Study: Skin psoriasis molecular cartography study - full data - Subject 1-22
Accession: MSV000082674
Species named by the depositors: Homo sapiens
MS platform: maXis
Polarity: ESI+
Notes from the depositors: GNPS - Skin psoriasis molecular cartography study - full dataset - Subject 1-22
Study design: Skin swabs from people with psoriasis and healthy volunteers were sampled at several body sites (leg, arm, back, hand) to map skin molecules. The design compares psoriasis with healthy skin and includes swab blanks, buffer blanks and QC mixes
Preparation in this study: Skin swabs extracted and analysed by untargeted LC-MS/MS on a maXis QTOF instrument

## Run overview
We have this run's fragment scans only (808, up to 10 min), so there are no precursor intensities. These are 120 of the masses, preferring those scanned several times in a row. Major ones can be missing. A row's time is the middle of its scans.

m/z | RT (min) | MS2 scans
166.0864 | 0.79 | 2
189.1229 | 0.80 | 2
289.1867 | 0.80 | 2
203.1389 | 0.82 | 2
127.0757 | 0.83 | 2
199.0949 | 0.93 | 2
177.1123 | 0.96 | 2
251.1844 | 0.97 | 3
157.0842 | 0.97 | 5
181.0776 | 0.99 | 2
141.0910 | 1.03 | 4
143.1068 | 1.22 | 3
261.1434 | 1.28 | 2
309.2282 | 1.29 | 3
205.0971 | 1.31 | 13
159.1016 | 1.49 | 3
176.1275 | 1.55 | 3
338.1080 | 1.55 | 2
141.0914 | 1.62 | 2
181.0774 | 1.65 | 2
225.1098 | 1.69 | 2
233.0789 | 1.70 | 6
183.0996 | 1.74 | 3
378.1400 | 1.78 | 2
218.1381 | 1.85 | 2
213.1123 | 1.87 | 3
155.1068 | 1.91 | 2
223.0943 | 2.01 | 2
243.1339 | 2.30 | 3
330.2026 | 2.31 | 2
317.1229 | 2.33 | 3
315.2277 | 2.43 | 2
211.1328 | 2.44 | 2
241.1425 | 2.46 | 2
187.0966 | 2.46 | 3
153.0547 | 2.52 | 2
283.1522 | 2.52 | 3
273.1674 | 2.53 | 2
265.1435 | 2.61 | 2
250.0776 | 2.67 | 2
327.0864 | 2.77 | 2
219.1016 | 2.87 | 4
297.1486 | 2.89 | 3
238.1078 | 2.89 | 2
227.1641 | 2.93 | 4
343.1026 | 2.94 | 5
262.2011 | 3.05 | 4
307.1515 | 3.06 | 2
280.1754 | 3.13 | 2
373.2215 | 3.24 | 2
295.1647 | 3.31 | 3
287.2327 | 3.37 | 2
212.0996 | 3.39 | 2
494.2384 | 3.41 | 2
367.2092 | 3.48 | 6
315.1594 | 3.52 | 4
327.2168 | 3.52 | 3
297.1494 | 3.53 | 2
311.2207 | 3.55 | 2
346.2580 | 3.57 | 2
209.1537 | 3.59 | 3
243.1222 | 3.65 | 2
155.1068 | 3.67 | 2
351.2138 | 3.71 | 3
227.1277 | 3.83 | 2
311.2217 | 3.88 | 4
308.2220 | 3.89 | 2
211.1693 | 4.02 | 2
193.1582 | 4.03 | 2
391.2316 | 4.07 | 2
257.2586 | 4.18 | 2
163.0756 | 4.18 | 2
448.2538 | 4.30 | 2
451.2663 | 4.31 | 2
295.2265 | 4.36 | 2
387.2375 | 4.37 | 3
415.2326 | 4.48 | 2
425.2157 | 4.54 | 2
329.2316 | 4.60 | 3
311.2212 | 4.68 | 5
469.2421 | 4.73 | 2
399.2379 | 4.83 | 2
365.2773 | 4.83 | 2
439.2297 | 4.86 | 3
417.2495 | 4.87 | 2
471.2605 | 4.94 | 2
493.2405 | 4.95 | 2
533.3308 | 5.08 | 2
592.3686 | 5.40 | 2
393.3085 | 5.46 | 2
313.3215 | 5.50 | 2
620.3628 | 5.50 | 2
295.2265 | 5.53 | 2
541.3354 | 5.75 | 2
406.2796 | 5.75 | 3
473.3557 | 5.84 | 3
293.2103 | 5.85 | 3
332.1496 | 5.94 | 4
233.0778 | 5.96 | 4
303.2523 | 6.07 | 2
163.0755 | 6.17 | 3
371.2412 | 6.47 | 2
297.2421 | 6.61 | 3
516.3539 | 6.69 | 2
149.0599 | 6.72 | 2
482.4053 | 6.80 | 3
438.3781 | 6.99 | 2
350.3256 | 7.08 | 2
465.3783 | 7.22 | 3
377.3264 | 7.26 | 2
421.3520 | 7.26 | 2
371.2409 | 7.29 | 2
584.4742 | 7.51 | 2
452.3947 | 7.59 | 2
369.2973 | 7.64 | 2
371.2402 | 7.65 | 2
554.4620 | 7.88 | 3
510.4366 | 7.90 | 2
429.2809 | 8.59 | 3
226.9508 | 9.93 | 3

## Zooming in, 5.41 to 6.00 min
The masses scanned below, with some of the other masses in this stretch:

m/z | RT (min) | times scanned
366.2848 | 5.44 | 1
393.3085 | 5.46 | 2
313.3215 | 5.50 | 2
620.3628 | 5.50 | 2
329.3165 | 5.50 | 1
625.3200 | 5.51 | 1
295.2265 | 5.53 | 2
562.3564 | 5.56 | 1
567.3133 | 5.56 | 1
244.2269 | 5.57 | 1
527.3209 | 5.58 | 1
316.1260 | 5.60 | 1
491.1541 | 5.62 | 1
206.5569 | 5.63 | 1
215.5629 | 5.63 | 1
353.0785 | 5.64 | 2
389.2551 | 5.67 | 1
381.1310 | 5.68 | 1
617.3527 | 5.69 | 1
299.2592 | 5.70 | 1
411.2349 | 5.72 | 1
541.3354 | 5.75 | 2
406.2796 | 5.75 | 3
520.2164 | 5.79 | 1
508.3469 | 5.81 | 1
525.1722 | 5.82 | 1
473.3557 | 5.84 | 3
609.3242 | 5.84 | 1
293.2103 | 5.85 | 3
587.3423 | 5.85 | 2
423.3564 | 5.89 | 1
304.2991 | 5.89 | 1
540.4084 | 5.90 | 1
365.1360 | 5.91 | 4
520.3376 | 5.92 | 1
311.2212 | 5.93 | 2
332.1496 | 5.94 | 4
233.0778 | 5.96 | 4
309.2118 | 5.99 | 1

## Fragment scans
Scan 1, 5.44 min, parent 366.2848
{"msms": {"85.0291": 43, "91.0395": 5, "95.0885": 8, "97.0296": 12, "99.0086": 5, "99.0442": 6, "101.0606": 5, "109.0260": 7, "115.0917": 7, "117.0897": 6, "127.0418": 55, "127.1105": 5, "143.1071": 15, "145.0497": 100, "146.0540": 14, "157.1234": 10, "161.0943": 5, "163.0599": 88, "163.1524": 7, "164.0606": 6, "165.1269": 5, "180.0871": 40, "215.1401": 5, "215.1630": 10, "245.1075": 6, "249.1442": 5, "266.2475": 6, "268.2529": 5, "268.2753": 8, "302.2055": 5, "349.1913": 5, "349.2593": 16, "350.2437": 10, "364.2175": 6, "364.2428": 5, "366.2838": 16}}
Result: Ion formula probably C18H40NO6+. (p = 0.90). Class: Fatty Acyls.
Fragment ions:
- 366.2838 = C18H40NO6+ (precursor)
- 349.2593 = C18H37O6+ loss of NH3
- 266.2475 = C17H32NO+
- 180.0871 = C6H14NO5+
- 165.1269 = C11H17O+
- 163.0599 = C6H11O5+
- 157.1234 = C9H17O2+
- 145.0497 = C6H9O4+
- 143.1071 = C8H15O2+
- 127.1105 = C8H15O+
- 117.0897 = C6H13O2+
- 101.0606 = C5H9O2+
- 99.0442 = C5H7O2+
- 99.0086 = C4H3O3+
- 97.0296 = C5H5O2+
- 91.0395 = C3H7O3+
- 85.0291 = C4H5O2+

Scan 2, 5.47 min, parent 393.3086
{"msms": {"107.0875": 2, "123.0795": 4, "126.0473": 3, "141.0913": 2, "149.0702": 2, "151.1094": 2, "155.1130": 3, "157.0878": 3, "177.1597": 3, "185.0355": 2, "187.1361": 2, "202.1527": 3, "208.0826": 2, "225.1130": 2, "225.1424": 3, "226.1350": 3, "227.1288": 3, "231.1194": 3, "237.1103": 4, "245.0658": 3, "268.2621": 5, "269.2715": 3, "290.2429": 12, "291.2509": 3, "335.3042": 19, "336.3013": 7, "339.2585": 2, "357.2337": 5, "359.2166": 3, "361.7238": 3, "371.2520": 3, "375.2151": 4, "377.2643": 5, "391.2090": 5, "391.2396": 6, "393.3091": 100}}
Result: Ion formula probably C21H42N2NaO3+. A better scan would help confirm this.

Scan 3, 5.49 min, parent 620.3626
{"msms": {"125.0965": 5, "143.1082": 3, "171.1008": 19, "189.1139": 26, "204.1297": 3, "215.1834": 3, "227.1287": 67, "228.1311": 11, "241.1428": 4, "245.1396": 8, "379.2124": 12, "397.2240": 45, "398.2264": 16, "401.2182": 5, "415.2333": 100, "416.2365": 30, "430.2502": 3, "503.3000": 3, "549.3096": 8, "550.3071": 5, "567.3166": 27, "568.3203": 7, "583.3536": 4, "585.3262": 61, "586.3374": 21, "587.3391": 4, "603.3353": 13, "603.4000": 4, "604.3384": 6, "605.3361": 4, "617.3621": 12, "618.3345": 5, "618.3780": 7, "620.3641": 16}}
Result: The ion is C30H54NO12+. (p = 0.97).
Fragment ions:
- 620.3641 = C30H54NO12+ (precursor)
- 603.3353 = C30H51O12+ loss of NH3
- 586.3374 = C30H50O11+•
- 585.3262 = C30H49O11+ loss of H2O + NH3
- 567.3166 = C30H47O10+ loss of 2 H2O + NH3
- 549.3096 = C30H45O9+
- 415.2333 = C21H35O8+
- 401.2182 = C20H33O8+
- 397.2240 = C21H33O7+
- 245.1396 = C12H21O5+
- 241.1428 = C13H21O4+
- 227.1287 = C12H19O4+
- 189.1139 = C12H15NO+•
- 171.1008 = C9H15O3+
- 125.0965 = C8H13O+

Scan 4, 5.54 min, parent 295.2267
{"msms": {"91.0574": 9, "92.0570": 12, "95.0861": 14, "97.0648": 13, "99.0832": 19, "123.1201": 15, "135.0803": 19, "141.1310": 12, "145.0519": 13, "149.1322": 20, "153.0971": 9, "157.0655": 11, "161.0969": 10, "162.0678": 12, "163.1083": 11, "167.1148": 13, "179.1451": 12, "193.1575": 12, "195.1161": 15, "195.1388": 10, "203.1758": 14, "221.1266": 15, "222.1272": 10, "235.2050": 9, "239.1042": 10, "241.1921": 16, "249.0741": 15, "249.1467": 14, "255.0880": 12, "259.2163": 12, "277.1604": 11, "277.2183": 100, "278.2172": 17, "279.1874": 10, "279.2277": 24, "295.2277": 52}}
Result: The ion is C18H31O3+.

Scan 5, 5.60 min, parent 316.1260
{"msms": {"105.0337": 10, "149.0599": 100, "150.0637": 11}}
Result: [M+H]+ of C18H18O5; best candidate, uncertain: Diethylene glycol dibenzoate, O=C(OCCOCCOC(=O)c1ccccc1)c1ccccc1. The selected precursor is its M+1 isotope peak. (p = 0.61)

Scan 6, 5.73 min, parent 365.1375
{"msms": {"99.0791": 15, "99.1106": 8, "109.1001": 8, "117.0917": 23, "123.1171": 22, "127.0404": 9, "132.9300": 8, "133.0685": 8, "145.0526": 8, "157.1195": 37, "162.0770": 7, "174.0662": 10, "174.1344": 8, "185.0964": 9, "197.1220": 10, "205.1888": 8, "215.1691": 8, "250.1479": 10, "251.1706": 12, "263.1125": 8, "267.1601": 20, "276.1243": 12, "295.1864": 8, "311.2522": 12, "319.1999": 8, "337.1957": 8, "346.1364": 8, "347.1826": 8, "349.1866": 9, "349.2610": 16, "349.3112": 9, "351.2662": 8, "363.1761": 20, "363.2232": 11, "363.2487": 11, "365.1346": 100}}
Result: Precursor loses H3PO4 to 267.1601. By mass alone: 123.1171 C9H15+, 117.0917 C6H13O2+. No confident formula. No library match.

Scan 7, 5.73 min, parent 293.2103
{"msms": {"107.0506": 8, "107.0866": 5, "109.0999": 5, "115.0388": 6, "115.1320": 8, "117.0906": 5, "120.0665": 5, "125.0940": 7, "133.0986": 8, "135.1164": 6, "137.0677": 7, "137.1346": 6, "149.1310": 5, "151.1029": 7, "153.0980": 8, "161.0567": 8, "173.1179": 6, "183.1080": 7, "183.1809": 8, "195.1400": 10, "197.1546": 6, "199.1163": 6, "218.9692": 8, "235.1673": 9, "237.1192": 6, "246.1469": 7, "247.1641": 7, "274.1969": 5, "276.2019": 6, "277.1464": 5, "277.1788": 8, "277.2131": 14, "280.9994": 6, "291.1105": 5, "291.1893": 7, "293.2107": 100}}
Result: Ion formula probably C18H29O3+.

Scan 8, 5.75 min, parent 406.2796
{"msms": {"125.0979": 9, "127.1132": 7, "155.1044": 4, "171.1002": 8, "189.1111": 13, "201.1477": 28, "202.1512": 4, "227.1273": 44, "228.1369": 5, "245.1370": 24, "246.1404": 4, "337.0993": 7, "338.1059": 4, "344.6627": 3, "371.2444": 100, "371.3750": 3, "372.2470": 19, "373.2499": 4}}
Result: Ion formula probably C20H40NO7+. Another ion of the same compound would help confirm this. (p = 0.57).
Fragment ions:
- 371.2444 = C20H35O6+ loss of H2O + NH3
- 245.1370 = C12H21O5+
- 201.1477 = C11H21O3+
- 189.1111 = C9H17O4+
- 171.1002 = C9H15O3+

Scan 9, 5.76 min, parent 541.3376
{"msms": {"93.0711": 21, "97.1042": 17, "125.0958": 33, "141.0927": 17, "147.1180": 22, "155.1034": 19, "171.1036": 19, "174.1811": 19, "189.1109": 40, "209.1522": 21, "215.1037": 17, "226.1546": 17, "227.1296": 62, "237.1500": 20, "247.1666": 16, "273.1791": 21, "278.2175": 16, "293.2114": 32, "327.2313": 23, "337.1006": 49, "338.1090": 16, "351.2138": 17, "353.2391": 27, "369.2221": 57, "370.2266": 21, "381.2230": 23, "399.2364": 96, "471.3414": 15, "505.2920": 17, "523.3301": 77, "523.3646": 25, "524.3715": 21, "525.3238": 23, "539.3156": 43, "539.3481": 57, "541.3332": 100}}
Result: Precursor loses H2O to 523.3301. By mass alone: 147.1180 C11H15+, 93.0711 C7H9+. Ranked ion formulas (unconfirmed): C30H45N4O5+ 0.13. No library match.

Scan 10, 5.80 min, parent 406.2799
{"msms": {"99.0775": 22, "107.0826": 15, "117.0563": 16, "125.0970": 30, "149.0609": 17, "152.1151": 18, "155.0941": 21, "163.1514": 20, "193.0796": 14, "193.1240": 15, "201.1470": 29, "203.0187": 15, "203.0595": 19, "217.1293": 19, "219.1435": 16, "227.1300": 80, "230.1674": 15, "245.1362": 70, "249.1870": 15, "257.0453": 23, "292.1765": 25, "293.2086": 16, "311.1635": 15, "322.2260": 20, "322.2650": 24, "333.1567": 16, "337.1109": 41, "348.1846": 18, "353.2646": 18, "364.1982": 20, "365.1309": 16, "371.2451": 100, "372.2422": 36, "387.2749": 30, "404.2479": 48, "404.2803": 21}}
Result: The ion is C20H40NO7+. A better scan would help confirm this. Much of the strong signal is not assigned to this ion.

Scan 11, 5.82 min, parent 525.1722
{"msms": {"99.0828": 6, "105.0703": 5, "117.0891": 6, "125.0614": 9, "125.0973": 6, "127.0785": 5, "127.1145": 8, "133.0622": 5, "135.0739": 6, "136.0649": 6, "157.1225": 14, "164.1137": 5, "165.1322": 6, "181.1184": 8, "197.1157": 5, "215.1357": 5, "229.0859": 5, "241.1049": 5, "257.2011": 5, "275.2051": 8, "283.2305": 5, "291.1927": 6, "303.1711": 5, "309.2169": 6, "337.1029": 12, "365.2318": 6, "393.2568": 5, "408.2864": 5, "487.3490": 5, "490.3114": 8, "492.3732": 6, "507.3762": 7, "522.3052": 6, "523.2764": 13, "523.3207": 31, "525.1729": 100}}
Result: By mass alone: 125.0973 C8H13O+, 105.0703 C8H9+. No confident formula. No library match.

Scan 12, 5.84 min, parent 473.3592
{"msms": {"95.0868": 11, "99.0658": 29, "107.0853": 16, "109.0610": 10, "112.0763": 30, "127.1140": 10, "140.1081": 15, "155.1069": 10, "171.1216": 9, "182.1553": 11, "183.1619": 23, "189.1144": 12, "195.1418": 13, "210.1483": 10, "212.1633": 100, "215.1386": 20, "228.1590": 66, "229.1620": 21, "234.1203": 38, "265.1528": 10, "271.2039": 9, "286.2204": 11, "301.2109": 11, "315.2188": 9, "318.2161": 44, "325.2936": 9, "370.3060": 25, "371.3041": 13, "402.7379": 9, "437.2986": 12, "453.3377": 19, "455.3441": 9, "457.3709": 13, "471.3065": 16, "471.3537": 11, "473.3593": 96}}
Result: By mass alone: 140.1081 C8H14NO+, 112.0763 C6H10NO+, 107.0853 C8H11+, 99.0658 C3H7N4+. Ranked ion formulas (unconfirmed): C25H49N2O6+ 0.11. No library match.

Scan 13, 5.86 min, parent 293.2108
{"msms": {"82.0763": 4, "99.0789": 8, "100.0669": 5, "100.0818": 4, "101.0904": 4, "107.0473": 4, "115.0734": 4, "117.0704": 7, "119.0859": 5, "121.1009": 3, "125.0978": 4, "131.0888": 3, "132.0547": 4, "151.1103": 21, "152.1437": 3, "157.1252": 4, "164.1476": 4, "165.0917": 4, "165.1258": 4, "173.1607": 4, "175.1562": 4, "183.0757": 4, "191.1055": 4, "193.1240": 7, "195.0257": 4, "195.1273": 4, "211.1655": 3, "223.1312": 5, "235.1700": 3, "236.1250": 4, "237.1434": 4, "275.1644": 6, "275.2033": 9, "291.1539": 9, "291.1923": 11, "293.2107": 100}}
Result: Ion formula probably C18H29O3+. A better scan would help confirm this.

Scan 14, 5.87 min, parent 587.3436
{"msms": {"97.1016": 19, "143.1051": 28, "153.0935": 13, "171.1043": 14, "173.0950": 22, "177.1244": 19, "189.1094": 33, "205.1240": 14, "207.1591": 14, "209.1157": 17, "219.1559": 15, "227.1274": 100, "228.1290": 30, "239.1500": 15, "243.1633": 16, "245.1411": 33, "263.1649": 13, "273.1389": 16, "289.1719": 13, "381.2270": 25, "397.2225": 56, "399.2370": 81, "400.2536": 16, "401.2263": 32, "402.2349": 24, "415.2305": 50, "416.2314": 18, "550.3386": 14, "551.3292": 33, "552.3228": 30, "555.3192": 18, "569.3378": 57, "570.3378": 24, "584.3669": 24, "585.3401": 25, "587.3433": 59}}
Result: Ion formula probably C30H51O11+. A better scan would help confirm this.

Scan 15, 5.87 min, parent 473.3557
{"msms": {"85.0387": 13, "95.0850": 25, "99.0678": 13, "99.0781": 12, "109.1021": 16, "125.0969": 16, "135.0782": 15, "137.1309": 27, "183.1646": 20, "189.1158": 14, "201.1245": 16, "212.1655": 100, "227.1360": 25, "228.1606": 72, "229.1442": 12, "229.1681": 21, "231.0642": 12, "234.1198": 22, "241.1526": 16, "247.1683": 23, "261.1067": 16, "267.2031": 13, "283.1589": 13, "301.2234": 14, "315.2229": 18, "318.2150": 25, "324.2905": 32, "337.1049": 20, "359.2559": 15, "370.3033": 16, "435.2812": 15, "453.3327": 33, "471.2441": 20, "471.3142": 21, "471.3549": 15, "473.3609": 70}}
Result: By mass alone: 125.0969 C8H13O+, 109.1021 C8H13+, 95.0850 C7H11+, 85.0387 C3H5N2O+. No confident formula. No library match.

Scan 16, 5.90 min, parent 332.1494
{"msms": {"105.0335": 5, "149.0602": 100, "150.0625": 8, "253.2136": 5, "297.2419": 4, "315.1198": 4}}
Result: The ion is C18H22NO5+. A better scan would help confirm this. (p = 0.96).
Fragment ions:
- 149.0602 = C9H9O2+
- 105.0335 = C7H5O+

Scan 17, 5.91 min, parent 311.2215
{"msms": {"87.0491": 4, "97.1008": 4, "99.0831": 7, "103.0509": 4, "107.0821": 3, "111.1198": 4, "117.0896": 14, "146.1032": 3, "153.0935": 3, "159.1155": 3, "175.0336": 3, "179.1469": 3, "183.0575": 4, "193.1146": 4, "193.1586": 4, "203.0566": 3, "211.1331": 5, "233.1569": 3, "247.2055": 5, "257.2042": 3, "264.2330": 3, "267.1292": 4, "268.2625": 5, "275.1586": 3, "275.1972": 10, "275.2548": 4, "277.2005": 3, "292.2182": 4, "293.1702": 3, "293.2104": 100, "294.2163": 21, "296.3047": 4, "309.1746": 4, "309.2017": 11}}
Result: Likely formula C18H30O4 ([M+H]+, ion C18H31O4+). (p = 0.85).
Fragment ions:
- 293.2104 = C18H29O3+ loss of H2O
- 247.2055 = C17H27O+ loss of CH2O2 + H2O
- 211.1331 = C12H19O3+
- 97.1008 = C7H13+

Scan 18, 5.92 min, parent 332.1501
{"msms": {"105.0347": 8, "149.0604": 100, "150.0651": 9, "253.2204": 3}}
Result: [M+NH4]+ of C18H18O5; probably Diethylene glycol dibenzoate, O=C(OCCOCCOC(=O)c1ccccc1)c1ccccc1 or a near isomer. (p = 0.85). Class: Benzene and substituted derivatives.
Fragment ions:
- 149.0604 = C9H9O2+
- 105.0347 = C7H5O+
Possible structures for C18H18O5 [M+NH4]+ (probability):
- Diethylene glycol dibenzoate, O=C(OCCOCCOC(=O)c1ccccc1)c1ccccc1, p=0.47
- other, p=0.53

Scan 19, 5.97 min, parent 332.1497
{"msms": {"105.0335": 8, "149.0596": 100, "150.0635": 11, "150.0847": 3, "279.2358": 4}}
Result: The ion is C18H22NO5+. A better scan would help confirm this. (p = 0.96).
Fragment ions:
- 149.0596 = C9H9O2+
- 105.0335 = C7H5O+

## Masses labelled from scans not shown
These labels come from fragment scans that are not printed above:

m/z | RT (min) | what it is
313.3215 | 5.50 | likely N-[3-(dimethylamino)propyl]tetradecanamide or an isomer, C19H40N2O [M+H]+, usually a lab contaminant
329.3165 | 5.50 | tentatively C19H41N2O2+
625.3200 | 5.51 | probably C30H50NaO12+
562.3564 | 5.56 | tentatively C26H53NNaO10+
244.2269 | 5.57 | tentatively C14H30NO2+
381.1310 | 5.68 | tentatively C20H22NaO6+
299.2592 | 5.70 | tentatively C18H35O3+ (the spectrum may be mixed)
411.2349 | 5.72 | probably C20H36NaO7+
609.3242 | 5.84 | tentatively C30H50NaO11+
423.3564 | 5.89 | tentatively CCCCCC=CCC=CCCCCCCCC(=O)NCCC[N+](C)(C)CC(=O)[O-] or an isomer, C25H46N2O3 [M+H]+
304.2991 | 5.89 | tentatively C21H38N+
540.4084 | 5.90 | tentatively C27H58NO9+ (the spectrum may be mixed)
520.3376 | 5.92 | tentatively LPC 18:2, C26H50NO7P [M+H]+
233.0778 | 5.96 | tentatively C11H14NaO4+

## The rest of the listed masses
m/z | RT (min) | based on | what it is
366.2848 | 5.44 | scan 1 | tentatively C18H40NO6+
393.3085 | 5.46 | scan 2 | tentatively C21H42N2NaO3+
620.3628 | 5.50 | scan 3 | C30H54NO12+
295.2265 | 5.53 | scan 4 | probably C18H31O3+
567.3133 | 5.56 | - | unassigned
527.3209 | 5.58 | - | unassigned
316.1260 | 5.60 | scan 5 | perhaps an isotope peak of C18H19O5+
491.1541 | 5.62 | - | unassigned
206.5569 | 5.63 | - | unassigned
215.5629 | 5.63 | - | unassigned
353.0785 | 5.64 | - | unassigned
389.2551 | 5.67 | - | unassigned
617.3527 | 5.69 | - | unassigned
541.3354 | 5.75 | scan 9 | unassigned
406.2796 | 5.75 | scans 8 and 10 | tentatively C20H40NO7+
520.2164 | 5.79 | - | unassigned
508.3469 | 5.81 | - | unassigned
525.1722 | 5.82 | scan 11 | unassigned
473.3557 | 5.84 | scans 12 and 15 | unassigned
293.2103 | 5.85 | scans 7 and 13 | tentatively C18H29O3+
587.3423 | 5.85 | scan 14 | tentatively C30H51O11+
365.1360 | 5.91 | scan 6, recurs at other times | unassigned (perhaps background, or a peak's tail)
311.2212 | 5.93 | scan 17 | probably C18H30O4 [M+H]+
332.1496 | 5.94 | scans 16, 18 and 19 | likely Diethylene glycol dibenzoate or an isomer, C18H18O5 [M+NH4]+, usually a lab contaminant
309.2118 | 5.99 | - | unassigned